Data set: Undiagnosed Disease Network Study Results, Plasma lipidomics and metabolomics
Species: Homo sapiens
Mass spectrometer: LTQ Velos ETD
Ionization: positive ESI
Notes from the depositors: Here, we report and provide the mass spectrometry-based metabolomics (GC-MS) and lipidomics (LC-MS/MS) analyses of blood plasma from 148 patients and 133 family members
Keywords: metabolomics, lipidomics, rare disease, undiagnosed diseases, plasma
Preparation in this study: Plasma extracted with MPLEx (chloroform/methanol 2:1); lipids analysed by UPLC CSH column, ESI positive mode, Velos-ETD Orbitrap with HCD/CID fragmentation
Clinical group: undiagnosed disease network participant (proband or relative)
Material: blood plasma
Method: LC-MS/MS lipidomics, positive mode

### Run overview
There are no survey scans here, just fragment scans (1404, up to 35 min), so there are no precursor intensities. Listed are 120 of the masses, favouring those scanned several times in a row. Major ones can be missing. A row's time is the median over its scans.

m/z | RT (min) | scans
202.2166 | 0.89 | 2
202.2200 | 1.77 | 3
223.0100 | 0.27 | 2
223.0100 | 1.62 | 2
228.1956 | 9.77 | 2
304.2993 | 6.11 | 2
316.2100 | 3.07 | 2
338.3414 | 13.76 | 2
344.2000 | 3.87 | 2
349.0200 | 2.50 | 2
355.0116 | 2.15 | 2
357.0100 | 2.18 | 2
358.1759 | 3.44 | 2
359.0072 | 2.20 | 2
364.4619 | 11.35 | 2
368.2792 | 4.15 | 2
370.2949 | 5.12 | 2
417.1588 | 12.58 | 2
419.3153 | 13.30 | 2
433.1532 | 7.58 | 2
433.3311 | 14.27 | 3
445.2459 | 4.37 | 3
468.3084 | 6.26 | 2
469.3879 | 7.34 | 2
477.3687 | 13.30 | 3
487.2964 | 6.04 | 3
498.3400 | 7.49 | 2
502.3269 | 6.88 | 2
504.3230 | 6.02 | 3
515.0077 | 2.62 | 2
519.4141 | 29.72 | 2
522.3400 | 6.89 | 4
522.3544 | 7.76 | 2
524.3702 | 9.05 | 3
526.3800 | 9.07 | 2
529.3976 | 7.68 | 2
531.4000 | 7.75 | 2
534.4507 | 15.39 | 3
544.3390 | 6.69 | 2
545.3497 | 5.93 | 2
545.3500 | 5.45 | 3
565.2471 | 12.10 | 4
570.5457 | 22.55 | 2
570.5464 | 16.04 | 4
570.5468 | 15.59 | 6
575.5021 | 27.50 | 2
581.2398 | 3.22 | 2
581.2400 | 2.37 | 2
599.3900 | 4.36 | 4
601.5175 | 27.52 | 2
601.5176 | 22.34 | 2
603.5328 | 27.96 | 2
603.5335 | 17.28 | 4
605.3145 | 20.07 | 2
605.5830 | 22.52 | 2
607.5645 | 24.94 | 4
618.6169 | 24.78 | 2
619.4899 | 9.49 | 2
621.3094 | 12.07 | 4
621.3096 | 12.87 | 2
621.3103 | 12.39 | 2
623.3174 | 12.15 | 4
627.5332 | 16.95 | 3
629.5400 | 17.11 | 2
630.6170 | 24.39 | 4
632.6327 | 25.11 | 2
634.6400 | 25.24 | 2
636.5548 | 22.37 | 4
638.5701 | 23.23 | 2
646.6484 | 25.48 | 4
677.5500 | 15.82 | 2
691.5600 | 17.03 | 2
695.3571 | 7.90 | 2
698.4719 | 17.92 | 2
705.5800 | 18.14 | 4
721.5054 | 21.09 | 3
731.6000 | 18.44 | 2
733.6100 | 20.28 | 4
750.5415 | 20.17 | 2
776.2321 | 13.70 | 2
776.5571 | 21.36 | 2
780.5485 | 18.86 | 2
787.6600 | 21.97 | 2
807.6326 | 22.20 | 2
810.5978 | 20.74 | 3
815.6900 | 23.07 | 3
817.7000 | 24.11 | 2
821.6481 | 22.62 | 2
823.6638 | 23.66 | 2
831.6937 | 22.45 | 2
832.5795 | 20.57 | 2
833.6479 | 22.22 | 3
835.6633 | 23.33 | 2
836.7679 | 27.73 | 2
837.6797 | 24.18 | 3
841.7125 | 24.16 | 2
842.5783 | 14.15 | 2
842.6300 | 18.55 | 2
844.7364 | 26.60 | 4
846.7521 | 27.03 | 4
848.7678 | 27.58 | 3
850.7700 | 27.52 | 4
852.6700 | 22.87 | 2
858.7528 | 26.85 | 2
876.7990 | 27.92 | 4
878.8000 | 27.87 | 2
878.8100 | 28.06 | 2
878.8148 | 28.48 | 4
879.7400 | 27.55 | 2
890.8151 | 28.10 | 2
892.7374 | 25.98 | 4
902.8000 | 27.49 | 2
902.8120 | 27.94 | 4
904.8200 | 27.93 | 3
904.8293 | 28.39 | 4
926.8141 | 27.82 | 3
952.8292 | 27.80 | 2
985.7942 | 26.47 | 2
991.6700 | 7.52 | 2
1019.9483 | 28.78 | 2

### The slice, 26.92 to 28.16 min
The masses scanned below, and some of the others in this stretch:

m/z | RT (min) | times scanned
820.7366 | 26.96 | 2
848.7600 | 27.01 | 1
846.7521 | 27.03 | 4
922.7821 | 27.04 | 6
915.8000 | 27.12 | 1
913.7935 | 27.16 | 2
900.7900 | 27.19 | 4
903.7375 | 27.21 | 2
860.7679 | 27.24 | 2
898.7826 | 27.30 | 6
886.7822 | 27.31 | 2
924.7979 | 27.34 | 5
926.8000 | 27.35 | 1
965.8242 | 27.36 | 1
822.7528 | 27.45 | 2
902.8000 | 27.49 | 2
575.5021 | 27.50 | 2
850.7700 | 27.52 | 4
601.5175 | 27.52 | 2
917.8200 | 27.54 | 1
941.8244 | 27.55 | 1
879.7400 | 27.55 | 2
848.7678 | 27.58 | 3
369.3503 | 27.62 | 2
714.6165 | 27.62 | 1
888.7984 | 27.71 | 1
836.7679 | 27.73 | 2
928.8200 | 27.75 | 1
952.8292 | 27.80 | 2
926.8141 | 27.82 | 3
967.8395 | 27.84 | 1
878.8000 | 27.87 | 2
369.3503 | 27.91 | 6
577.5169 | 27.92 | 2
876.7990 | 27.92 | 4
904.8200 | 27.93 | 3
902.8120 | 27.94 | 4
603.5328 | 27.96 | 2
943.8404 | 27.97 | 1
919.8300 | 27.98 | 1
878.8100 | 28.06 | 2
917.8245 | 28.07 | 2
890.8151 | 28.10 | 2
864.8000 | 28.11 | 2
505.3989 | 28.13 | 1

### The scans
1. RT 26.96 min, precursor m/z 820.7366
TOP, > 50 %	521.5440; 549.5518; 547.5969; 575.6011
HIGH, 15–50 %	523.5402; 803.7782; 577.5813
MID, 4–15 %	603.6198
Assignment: Best ion formula, uncertain: C51H98NO6+. A better scan would help confirm this. Some main peaks are unassigned, so the spectrum may be mixed.

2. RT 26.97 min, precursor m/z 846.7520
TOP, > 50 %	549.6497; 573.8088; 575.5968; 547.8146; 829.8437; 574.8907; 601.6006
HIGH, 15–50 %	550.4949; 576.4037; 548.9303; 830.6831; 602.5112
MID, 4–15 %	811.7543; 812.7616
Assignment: Best ion formula, uncertain: C53H100NO6+. Some main peaks are unassigned, so the spectrum may be mixed.

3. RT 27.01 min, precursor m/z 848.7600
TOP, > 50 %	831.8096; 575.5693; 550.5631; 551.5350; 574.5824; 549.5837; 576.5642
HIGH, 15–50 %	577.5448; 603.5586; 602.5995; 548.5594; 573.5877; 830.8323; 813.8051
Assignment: Best ion formula, uncertain: C53H100NO6+. What was isolated is the M+2 isotope of that ion.

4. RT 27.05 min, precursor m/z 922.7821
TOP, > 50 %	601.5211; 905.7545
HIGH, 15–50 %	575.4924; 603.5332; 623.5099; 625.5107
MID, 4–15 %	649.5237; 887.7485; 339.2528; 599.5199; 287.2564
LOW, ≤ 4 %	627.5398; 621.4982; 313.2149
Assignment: The ion is C59H104NO6+. Estimated probability 0.92.
Peak assignments: m/z 887.7485 C59H99O5+ (H2O + NH3 lost) | m/z 623.5099 C37H69NO6+• | m/z 603.5332 C39H71O4+ | m/z 601.5211 C39H69O4+ | m/z 575.4924 C36H65NO4+• | m/z 339.2528 C20H35O4+

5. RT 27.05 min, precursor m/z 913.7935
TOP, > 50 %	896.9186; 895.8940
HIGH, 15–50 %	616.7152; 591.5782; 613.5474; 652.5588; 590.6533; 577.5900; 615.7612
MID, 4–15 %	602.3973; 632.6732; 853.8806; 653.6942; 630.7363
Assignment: Best ion formula, uncertain: C57H105N2O6+. This ion alone may not settle the call.

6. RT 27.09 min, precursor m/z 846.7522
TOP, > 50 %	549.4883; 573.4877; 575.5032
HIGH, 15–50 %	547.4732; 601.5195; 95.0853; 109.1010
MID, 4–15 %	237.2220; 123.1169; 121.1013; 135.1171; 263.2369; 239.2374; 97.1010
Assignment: [M+NH4]+ of TG 50:3, C53H96O6 (rule-based lipid annotation).
Peak assignments: m/z 601.5195 C39H69O4+ | m/z 575.5032 C37H67O4+ | m/z 573.4877 C37H65O4+ | m/z 549.4883 C35H65O4+ | m/z 547.4732 C35H63O4+ | m/z 263.2369 C18H31O+ | m/z 239.2374 C16H31O+ | m/z 237.2220 C16H29O+ | m/z 135.1171 C10H15+ | m/z 123.1169 C9H15+ | m/z 121.1013 C9H13+ | m/z 109.1010 C8H13+ | m/z 97.1010 C7H13+ | m/z 95.0853 C7H11+

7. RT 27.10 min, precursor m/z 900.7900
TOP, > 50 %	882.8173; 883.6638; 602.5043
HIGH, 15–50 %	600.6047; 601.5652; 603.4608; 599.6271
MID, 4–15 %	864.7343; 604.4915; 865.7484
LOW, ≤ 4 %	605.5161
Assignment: Best ion formula, uncertain: C57H104NO6+. What was isolated is the M+2 isotope of that ion.

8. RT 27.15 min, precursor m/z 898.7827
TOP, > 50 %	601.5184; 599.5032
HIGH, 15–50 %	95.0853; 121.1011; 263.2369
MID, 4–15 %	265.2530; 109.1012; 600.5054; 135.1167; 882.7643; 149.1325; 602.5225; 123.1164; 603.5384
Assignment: [M+NH4]+ of TG 54:5, C57H100O6 (rule-based lipid annotation).
Peak assignments: m/z 882.7643 C57H102O6+• | m/z 601.5184 C39H69O4+ | m/z 599.5032 C39H67O4+ | m/z 265.2530 C18H33O+ | m/z 263.2369 C18H31O+ | m/z 149.1325 C11H17+ | m/z 135.1167 C10H15+ | m/z 123.1164 C9H15+ | m/z 121.1011 C9H13+ | m/z 109.1012 C8H13+ | m/z 95.0853 C7H11+

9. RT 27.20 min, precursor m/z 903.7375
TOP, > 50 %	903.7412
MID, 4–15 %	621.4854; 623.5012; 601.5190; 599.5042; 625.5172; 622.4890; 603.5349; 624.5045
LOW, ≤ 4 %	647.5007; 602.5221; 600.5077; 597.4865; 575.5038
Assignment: C57H100NaO6+; most likely C57H100O6 as [M+Na]+. No structure assigned. Estimated probability 0.97.
Peak assignments: m/z 903.7412 C57H100NaO6+ precursor | m/z 647.5007 C41H68NaO4+

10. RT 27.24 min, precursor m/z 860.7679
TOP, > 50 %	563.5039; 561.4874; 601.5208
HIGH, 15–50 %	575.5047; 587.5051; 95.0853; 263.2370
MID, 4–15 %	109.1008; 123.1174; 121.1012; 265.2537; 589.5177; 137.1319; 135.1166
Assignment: triacylglycerol; TG 51:3; C54H98O6; [M+NH4]+.
Peak assignments: m/z 601.5208 C39H69O4+ | m/z 589.5177 C38H69O4+ | m/z 587.5051 C38H67O4+ | m/z 575.5047 C37H67O4+ | m/z 563.5039 C36H67O4+ | m/z 561.4874 C36H65O4+ | m/z 265.2537 C18H33O+ | m/z 263.2370 C18H31O+ | m/z 137.1319 C10H17+ | m/z 135.1166 C10H15+ | m/z 123.1174 C9H15+ | m/z 121.1012 C9H13+ | m/z 109.1008 C8H13+ | m/z 95.0853 C7H11+

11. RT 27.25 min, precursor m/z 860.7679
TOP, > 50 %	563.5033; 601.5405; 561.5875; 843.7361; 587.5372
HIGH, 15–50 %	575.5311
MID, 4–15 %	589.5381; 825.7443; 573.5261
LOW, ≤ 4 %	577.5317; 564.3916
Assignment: The ion is C54H102NO6+. Estimated probability 1.00. Class: Glycerolipids.
Peak assignments: m/z 601.5405 C36H73O6+ | m/z 589.5381 C35H73O6+ | m/z 573.5261 C38H69O3+ | m/z 563.5033 C36H67O4+

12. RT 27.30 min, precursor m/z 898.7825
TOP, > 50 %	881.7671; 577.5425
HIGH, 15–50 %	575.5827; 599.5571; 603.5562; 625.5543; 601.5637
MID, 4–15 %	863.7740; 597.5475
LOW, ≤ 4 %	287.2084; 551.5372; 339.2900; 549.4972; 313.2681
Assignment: Best ion formula, uncertain: C57H104NO6+.

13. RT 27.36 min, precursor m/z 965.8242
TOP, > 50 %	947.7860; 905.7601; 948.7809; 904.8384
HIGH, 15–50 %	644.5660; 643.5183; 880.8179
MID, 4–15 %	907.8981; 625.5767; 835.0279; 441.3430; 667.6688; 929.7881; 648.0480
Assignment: Best ion formula, uncertain: C61H109N2O6+. This ion alone may not settle the call. Estimated probability 0.69.
Peak assignments: m/z 905.7601 C59H101O6+ (C2H8N2 lost) | m/z 904.8384 C60H108N2O3+• | m/z 667.6688 C42H87N2O3+ | m/z 644.5660 C44H72N2O+• | m/z 643.5183 C40H69NO5+• | m/z 625.5767 C39H77O5+

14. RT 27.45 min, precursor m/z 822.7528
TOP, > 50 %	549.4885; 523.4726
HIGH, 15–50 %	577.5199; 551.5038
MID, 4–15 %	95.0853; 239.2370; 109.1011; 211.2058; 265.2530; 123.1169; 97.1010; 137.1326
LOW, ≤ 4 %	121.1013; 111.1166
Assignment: [M+NH4]+ of TG 48:1, C51H96O6 (rule-based lipid annotation).
Peak assignments: m/z 577.5199 C37H69O4+ | m/z 551.5038 C35H67O4+ | m/z 549.4885 C35H65O4+ | m/z 523.4726 C33H63O4+ | m/z 265.2530 C18H33O+ | m/z 239.2370 C16H31O+ | m/z 211.2058 C14H27O+ | m/z 137.1326 C10H17+ | m/z 123.1169 C9H15+ | m/z 109.1011 C8H13+ | m/z 97.1010 C7H13+ | m/z 95.0853 C7H11+

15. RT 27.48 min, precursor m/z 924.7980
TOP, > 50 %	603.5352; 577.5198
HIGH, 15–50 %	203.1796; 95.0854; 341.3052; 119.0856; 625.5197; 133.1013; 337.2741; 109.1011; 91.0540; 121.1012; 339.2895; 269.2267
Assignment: Level 3: TG 56:6 | C59H102O6 | [M+NH4]+. Only the total of carbons and double bonds is known.
Peak assignments: m/z 625.5197 C41H69O4+ | m/z 603.5352 C39H71O4+ | m/z 577.5198 C37H69O4+ | m/z 341.3052 C21H41O3+ | m/z 339.2895 C21H39O3+ | m/z 337.2741 C21H37O3+ | m/z 269.2267 C20H29+ | m/z 203.1796 C15H23+ | m/z 133.1013 C10H13+ | m/z 121.1012 C9H13+ | m/z 119.0856 C9H11+ | m/z 109.1011 C8H13+ | m/z 95.0854 C7H11+ | m/z 91.0540 C7H7+

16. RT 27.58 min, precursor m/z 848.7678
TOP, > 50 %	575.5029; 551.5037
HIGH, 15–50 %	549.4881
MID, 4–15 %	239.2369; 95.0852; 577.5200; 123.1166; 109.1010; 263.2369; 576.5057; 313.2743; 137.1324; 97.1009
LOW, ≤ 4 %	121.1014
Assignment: Level 3: TG 50:2 | C53H98O6 | [M+NH4]+.
Peak assignments: m/z 577.5200 C37H69O4+ | m/z 575.5029 C37H67O4+ | m/z 551.5037 C35H67O4+ | m/z 549.4881 C35H65O4+ | m/z 313.2743 C19H37O3+ | m/z 263.2369 C18H31O+ | m/z 239.2369 C16H31O+ | m/z 137.1324 C10H17+ | m/z 123.1166 C9H15+ | m/z 109.1010 C8H13+ | m/z 97.1009 C7H13+ | m/z 95.0852 C7H11+

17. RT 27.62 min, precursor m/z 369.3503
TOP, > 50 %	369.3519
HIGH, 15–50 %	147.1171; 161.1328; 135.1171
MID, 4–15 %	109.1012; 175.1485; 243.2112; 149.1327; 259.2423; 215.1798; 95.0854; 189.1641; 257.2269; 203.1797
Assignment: The ion is C27H45+. Estimated probability 1.00.
Peak assignments: m/z 369.3519 C27H45+ precursor | m/z 259.2423 C19H31+ | m/z 257.2269 C19H29+ | m/z 243.2112 C18H27+ | m/z 215.1798 C16H23+ | m/z 203.1797 C15H23+ | m/z 189.1641 C14H21+ | m/z 175.1485 C13H19+ | m/z 161.1328 C12H17+ | m/z 149.1327 C11H17+ | m/z 147.1171 C11H15+ | m/z 135.1171 C10H15+ | m/z 109.1012 C8H13+ | m/z 95.0854 C7H11+

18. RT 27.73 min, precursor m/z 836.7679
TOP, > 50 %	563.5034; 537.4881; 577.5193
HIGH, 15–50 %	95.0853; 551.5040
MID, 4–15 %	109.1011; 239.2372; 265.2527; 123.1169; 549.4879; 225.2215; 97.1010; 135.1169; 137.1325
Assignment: Lipid: TG 49:1 (C52H98O6, [M+NH4]+).
Peak assignments: m/z 577.5193 C37H69O4+ | m/z 563.5034 C36H67O4+ | m/z 551.5040 C35H67O4+ | m/z 549.4879 C35H65O4+ | m/z 537.4881 C34H65O4+ | m/z 265.2527 C18H33O+ | m/z 239.2372 C16H31O+ | m/z 225.2215 C15H29O+ | m/z 137.1325 C10H17+ | m/z 135.1169 C10H15+ | m/z 123.1169 C9H15+ | m/z 109.1011 C8H13+ | m/z 97.1010 C7H13+ | m/z 95.0853 C7H11+

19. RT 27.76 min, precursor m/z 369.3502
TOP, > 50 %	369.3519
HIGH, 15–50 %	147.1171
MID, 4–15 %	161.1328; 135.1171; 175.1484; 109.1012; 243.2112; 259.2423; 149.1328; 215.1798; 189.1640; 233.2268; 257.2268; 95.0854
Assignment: The ion is C27H45+. Estimated probability 1.00. Class: Steroids and steroid derivatives.
Peak assignments: m/z 369.3519 C27H45+ precursor | m/z 259.2423 C19H31+ | m/z 257.2268 C19H29+ | m/z 243.2112 C18H27+ | m/z 233.2268 C17H29+ | m/z 215.1798 C16H23+ | m/z 189.1640 C14H21+ | m/z 175.1484 C13H19+ | m/z 161.1328 C12H17+ | m/z 149.1328 C11H17+ | m/z 147.1171 C11H15+ | m/z 135.1171 C10H15+ | m/z 109.1012 C8H13+ | m/z 95.0854 C7H11+

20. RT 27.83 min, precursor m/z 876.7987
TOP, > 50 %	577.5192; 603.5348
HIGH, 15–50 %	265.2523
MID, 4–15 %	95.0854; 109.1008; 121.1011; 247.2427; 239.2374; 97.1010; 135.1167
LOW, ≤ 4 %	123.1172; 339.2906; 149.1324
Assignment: Lipid: TG 52:2 (C55H102O6, [M+NH4]+).
Peak assignments: m/z 603.5348 C39H71O4+ | m/z 577.5192 C37H69O4+ | m/z 265.2523 C18H33O+ | m/z 247.2427 C18H31+ | m/z 239.2374 C16H31O+ | m/z 135.1167 C10H15+ | m/z 121.1011 C9H13+ | m/z 109.1008 C8H13+ | m/z 97.1010 C7H13+ | m/z 95.0854 C7H11+

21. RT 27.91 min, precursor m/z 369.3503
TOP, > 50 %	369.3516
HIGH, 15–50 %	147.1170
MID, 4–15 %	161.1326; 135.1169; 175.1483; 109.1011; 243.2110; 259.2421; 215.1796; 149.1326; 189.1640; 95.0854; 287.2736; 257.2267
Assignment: The ion is C27H45+. Estimated probability 1.00.
Peak assignments: m/z 369.3516 C27H45+ precursor | m/z 287.2736 C21H35+ (C6H10 lost) | m/z 259.2421 C19H31+ | m/z 257.2267 C19H29+ | m/z 243.2110 C18H27+ | m/z 215.1796 C16H23+ | m/z 189.1640 C14H21+ | m/z 175.1483 C13H19+ | m/z 161.1326 C12H17+ | m/z 149.1326 C11H17+ | m/z 147.1170 C11H15+ | m/z 135.1169 C10H15+ | m/z 109.1011 C8H13+ | m/z 95.0854 C7H11+

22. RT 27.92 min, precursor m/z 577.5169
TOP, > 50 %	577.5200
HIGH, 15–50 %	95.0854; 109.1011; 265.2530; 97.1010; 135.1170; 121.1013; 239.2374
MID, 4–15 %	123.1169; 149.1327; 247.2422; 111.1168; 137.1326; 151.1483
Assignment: The ion is C37H69O4+. Estimated probability 1.00.
Peak assignments: m/z 577.5200 C37H69O4+ precursor | m/z 265.2530 C18H33O+ | m/z 247.2422 C18H31+ | m/z 239.2374 C16H31O+ | m/z 151.1483 C11H19+ | m/z 149.1327 C11H17+ | m/z 137.1326 C10H17+ | m/z 135.1170 C10H15+ | m/z 123.1169 C9H15+ | m/z 121.1013 C9H13+ | m/z 111.1168 C8H15+ | m/z 109.1011 C8H13+ | m/z 97.1010 C7H13+ | m/z 95.0854 C7H11+

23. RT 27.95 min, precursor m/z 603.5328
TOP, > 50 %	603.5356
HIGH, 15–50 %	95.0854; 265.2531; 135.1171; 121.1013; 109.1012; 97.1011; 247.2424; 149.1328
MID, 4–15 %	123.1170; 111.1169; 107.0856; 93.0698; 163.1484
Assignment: The ion is C39H71O4+. Estimated probability 1.00.
Peak assignments: m/z 603.5356 C39H71O4+ precursor | m/z 265.2531 C18H33O+ | m/z 247.2424 C18H31+ | m/z 163.1484 C12H19+ | m/z 149.1328 C11H17+ | m/z 135.1171 C10H15+ | m/z 123.1170 C9H15+ | m/z 121.1013 C9H13+ | m/z 111.1169 C8H15+ | m/z 109.1012 C8H13+ | m/z 107.0856 C8H11+ | m/z 97.1011 C7H13+ | m/z 95.0854 C7H11+ | m/z 93.0698 C7H9+

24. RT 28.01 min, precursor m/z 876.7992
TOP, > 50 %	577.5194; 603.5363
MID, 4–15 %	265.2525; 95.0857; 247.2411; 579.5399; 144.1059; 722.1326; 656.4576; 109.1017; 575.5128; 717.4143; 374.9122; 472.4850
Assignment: [M+NH4]+ of TG 52:2, C55H102O6 (rule-based lipid annotation).
Peak assignments: m/z 603.5363 C39H71O4+ | m/z 577.5194 C37H69O4+ | m/z 265.2525 C18H33O+ | m/z 247.2411 C18H31+ | m/z 109.1017 C8H13+ | m/z 95.0857 C7H11+

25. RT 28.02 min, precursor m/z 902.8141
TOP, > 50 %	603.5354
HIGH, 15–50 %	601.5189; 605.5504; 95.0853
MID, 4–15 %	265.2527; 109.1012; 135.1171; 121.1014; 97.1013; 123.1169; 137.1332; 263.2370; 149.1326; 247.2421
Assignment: triacylglycerol; TG 54:3; C57H104O6; [M+NH4]+. Sum composition; the individual chains are not resolved.
Peak assignments: m/z 605.5504 C39H73O4+ | m/z 603.5354 C39H71O4+ | m/z 601.5189 C39H69O4+ | m/z 265.2527 C18H33O+ | m/z 263.2370 C18H31O+ | m/z 247.2421 C18H31+ | m/z 149.1326 C11H17+ | m/z 137.1332 C10H17+ | m/z 135.1171 C10H15+ | m/z 123.1169 C9H15+ | m/z 121.1014 C9H13+ | m/z 109.1012 C8H13+ | m/z 97.1013 C7H13+ | m/z 95.0853 C7H11+

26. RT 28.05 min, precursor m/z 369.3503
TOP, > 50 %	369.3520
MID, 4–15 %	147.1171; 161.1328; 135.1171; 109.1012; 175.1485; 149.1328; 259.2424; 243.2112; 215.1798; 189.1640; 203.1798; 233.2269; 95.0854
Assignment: The ion is C27H45+. Estimated probability 1.00.
Peak assignments: m/z 369.3520 C27H45+ precursor | m/z 259.2424 C19H31+ | m/z 243.2112 C18H27+ | m/z 233.2269 C17H29+ | m/z 215.1798 C16H23+ | m/z 203.1798 C15H23+ | m/z 189.1640 C14H21+ | m/z 175.1485 C13H19+ | m/z 161.1328 C12H17+ | m/z 149.1328 C11H17+ | m/z 147.1171 C11H15+ | m/z 135.1171 C10H15+ | m/z 109.1012 C8H13+ | m/z 95.0854 C7H11+

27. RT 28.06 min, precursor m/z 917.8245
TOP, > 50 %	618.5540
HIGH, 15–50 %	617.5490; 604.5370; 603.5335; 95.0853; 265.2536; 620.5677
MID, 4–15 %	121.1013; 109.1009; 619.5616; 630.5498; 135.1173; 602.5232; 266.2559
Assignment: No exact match. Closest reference: TG 53:3 ([M+NH4]+ 888.8015), shifted by +29.0265 (+CH3N). Formula C57H105NO6, [M+NH4]+. Treat the relationship as a lead only.
Peak assignments: m/z 265.2536 C18H33O+ | m/z 135.1173 C10H15+ | m/z 121.1013 C9H13+ | m/z 109.1009 C8H13+ | m/z 95.0853 C7H11+

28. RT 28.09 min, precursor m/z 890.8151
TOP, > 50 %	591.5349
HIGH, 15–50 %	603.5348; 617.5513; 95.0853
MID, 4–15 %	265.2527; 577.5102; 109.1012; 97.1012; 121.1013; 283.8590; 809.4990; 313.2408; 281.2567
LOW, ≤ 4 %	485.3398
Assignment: triacylglycerol; TG 53:2; C56H104O6; [M+NH4]+.
Peak assignments: m/z 617.5513 C40H73O4+ | m/z 603.5348 C39H71O4+ | m/z 591.5349 C38H71O4+ | m/z 265.2527 C18H33O+ | m/z 121.1013 C9H13+ | m/z 109.1012 C8H13+ | m/z 97.1012 C7H13+ | m/z 95.0853 C7H11+

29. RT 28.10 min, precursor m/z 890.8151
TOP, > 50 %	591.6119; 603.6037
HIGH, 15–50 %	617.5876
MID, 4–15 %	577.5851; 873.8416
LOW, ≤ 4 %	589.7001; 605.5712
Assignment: The ion is C56H108NO6+. A better scan would help confirm this.

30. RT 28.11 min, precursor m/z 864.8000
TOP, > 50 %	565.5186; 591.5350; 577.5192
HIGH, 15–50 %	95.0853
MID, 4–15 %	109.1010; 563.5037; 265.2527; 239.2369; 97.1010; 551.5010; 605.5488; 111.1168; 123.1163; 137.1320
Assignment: Level 3: TG 51:1 | C54H102O6 | [M+NH4]+.
Peak assignments: m/z 605.5488 C39H73O4+ | m/z 591.5350 C38H71O4+ | m/z 577.5192 C37H69O4+ | m/z 565.5186 C36H69O4+ | m/z 563.5037 C36H67O4+ | m/z 551.5010 C35H67O4+ | m/z 265.2527 C18H33O+ | m/z 239.2369 C16H31O+ | m/z 137.1320 C10H17+ | m/z 123.1163 C9H15+ | m/z 111.1168 C8H15+ | m/z 109.1010 C8H13+ | m/z 97.1010 C7H13+ | m/z 95.0853 C7H11+

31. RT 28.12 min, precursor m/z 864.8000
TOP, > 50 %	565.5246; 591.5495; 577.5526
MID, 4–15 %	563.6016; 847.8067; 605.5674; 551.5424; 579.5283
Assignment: The ion is C54H106NO6+. A better scan would help confirm this.

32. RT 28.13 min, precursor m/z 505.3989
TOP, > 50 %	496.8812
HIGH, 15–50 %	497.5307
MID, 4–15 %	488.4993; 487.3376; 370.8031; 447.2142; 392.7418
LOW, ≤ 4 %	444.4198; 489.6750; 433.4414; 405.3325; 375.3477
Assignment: Best ion formula, uncertain: C30H53N2O4+. A better scan would help confirm this. Some main peaks are unassigned, so the spectrum may be mixed.

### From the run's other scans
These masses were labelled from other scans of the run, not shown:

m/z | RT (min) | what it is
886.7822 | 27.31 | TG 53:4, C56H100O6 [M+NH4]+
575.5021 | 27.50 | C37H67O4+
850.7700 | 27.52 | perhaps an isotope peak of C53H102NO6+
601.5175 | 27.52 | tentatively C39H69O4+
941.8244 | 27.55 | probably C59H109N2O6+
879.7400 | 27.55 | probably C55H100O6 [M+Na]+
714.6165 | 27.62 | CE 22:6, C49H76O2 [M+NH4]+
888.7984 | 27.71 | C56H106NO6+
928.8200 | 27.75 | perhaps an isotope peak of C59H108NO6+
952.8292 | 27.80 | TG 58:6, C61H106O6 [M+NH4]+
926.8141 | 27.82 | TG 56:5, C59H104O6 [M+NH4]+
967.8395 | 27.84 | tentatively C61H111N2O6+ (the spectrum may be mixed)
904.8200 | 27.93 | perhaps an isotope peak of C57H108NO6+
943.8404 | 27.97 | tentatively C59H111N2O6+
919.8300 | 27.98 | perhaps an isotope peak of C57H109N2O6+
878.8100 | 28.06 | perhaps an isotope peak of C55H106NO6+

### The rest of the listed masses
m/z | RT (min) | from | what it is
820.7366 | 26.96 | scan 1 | tentatively C51H98NO6+ (the spectrum may be mixed)
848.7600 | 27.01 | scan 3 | perhaps an isotope peak of C53H100NO6+
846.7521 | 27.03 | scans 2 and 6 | TG 50:3, C53H96O6 [M+NH4]+
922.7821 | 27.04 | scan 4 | C59H104NO6+
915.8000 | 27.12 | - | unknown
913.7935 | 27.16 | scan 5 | tentatively C57H105N2O6+
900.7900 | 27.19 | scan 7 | perhaps an isotope peak of C57H104NO6+
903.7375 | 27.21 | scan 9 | probably C57H100O6 [M+Na]+
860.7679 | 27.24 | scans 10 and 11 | TG 51:3, C54H98O6 [M+NH4]+
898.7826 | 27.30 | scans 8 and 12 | TG 54:5, C57H100O6 [M+NH4]+
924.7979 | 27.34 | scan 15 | TG 56:6, C59H102O6 [M+NH4]+
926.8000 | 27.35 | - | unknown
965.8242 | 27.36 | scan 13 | tentatively C61H109N2O6+
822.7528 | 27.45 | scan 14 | TG 48:1, C51H96O6 [M+NH4]+
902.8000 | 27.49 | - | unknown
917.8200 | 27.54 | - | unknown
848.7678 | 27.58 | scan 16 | TG 50:2, C53H98O6 [M+NH4]+
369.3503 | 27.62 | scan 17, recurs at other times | C27H45+ (perhaps background, or a peak's tail)
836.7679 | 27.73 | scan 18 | TG 49:1, C52H98O6 [M+NH4]+
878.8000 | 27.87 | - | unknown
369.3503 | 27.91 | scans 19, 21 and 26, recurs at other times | C27H45+ (perhaps background, or a peak's tail)
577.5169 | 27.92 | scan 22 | C37H69O4+
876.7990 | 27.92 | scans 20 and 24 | TG 52:2, C55H102O6 [M+NH4]+
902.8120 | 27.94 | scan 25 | TG 54:3, C57H104O6 [M+NH4]+
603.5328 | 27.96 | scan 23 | C39H71O4+
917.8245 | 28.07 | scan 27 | probably C57H105NO6 [M+NH4]+
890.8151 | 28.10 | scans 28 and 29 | TG 53:2, C56H104O6 [M+NH4]+
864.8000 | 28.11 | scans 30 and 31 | TG 51:1, C54H102O6 [M+NH4]+
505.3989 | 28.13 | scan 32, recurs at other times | tentatively C30H53N2O4+ (the spectrum may be mixed) (perhaps background, or a peak's tail)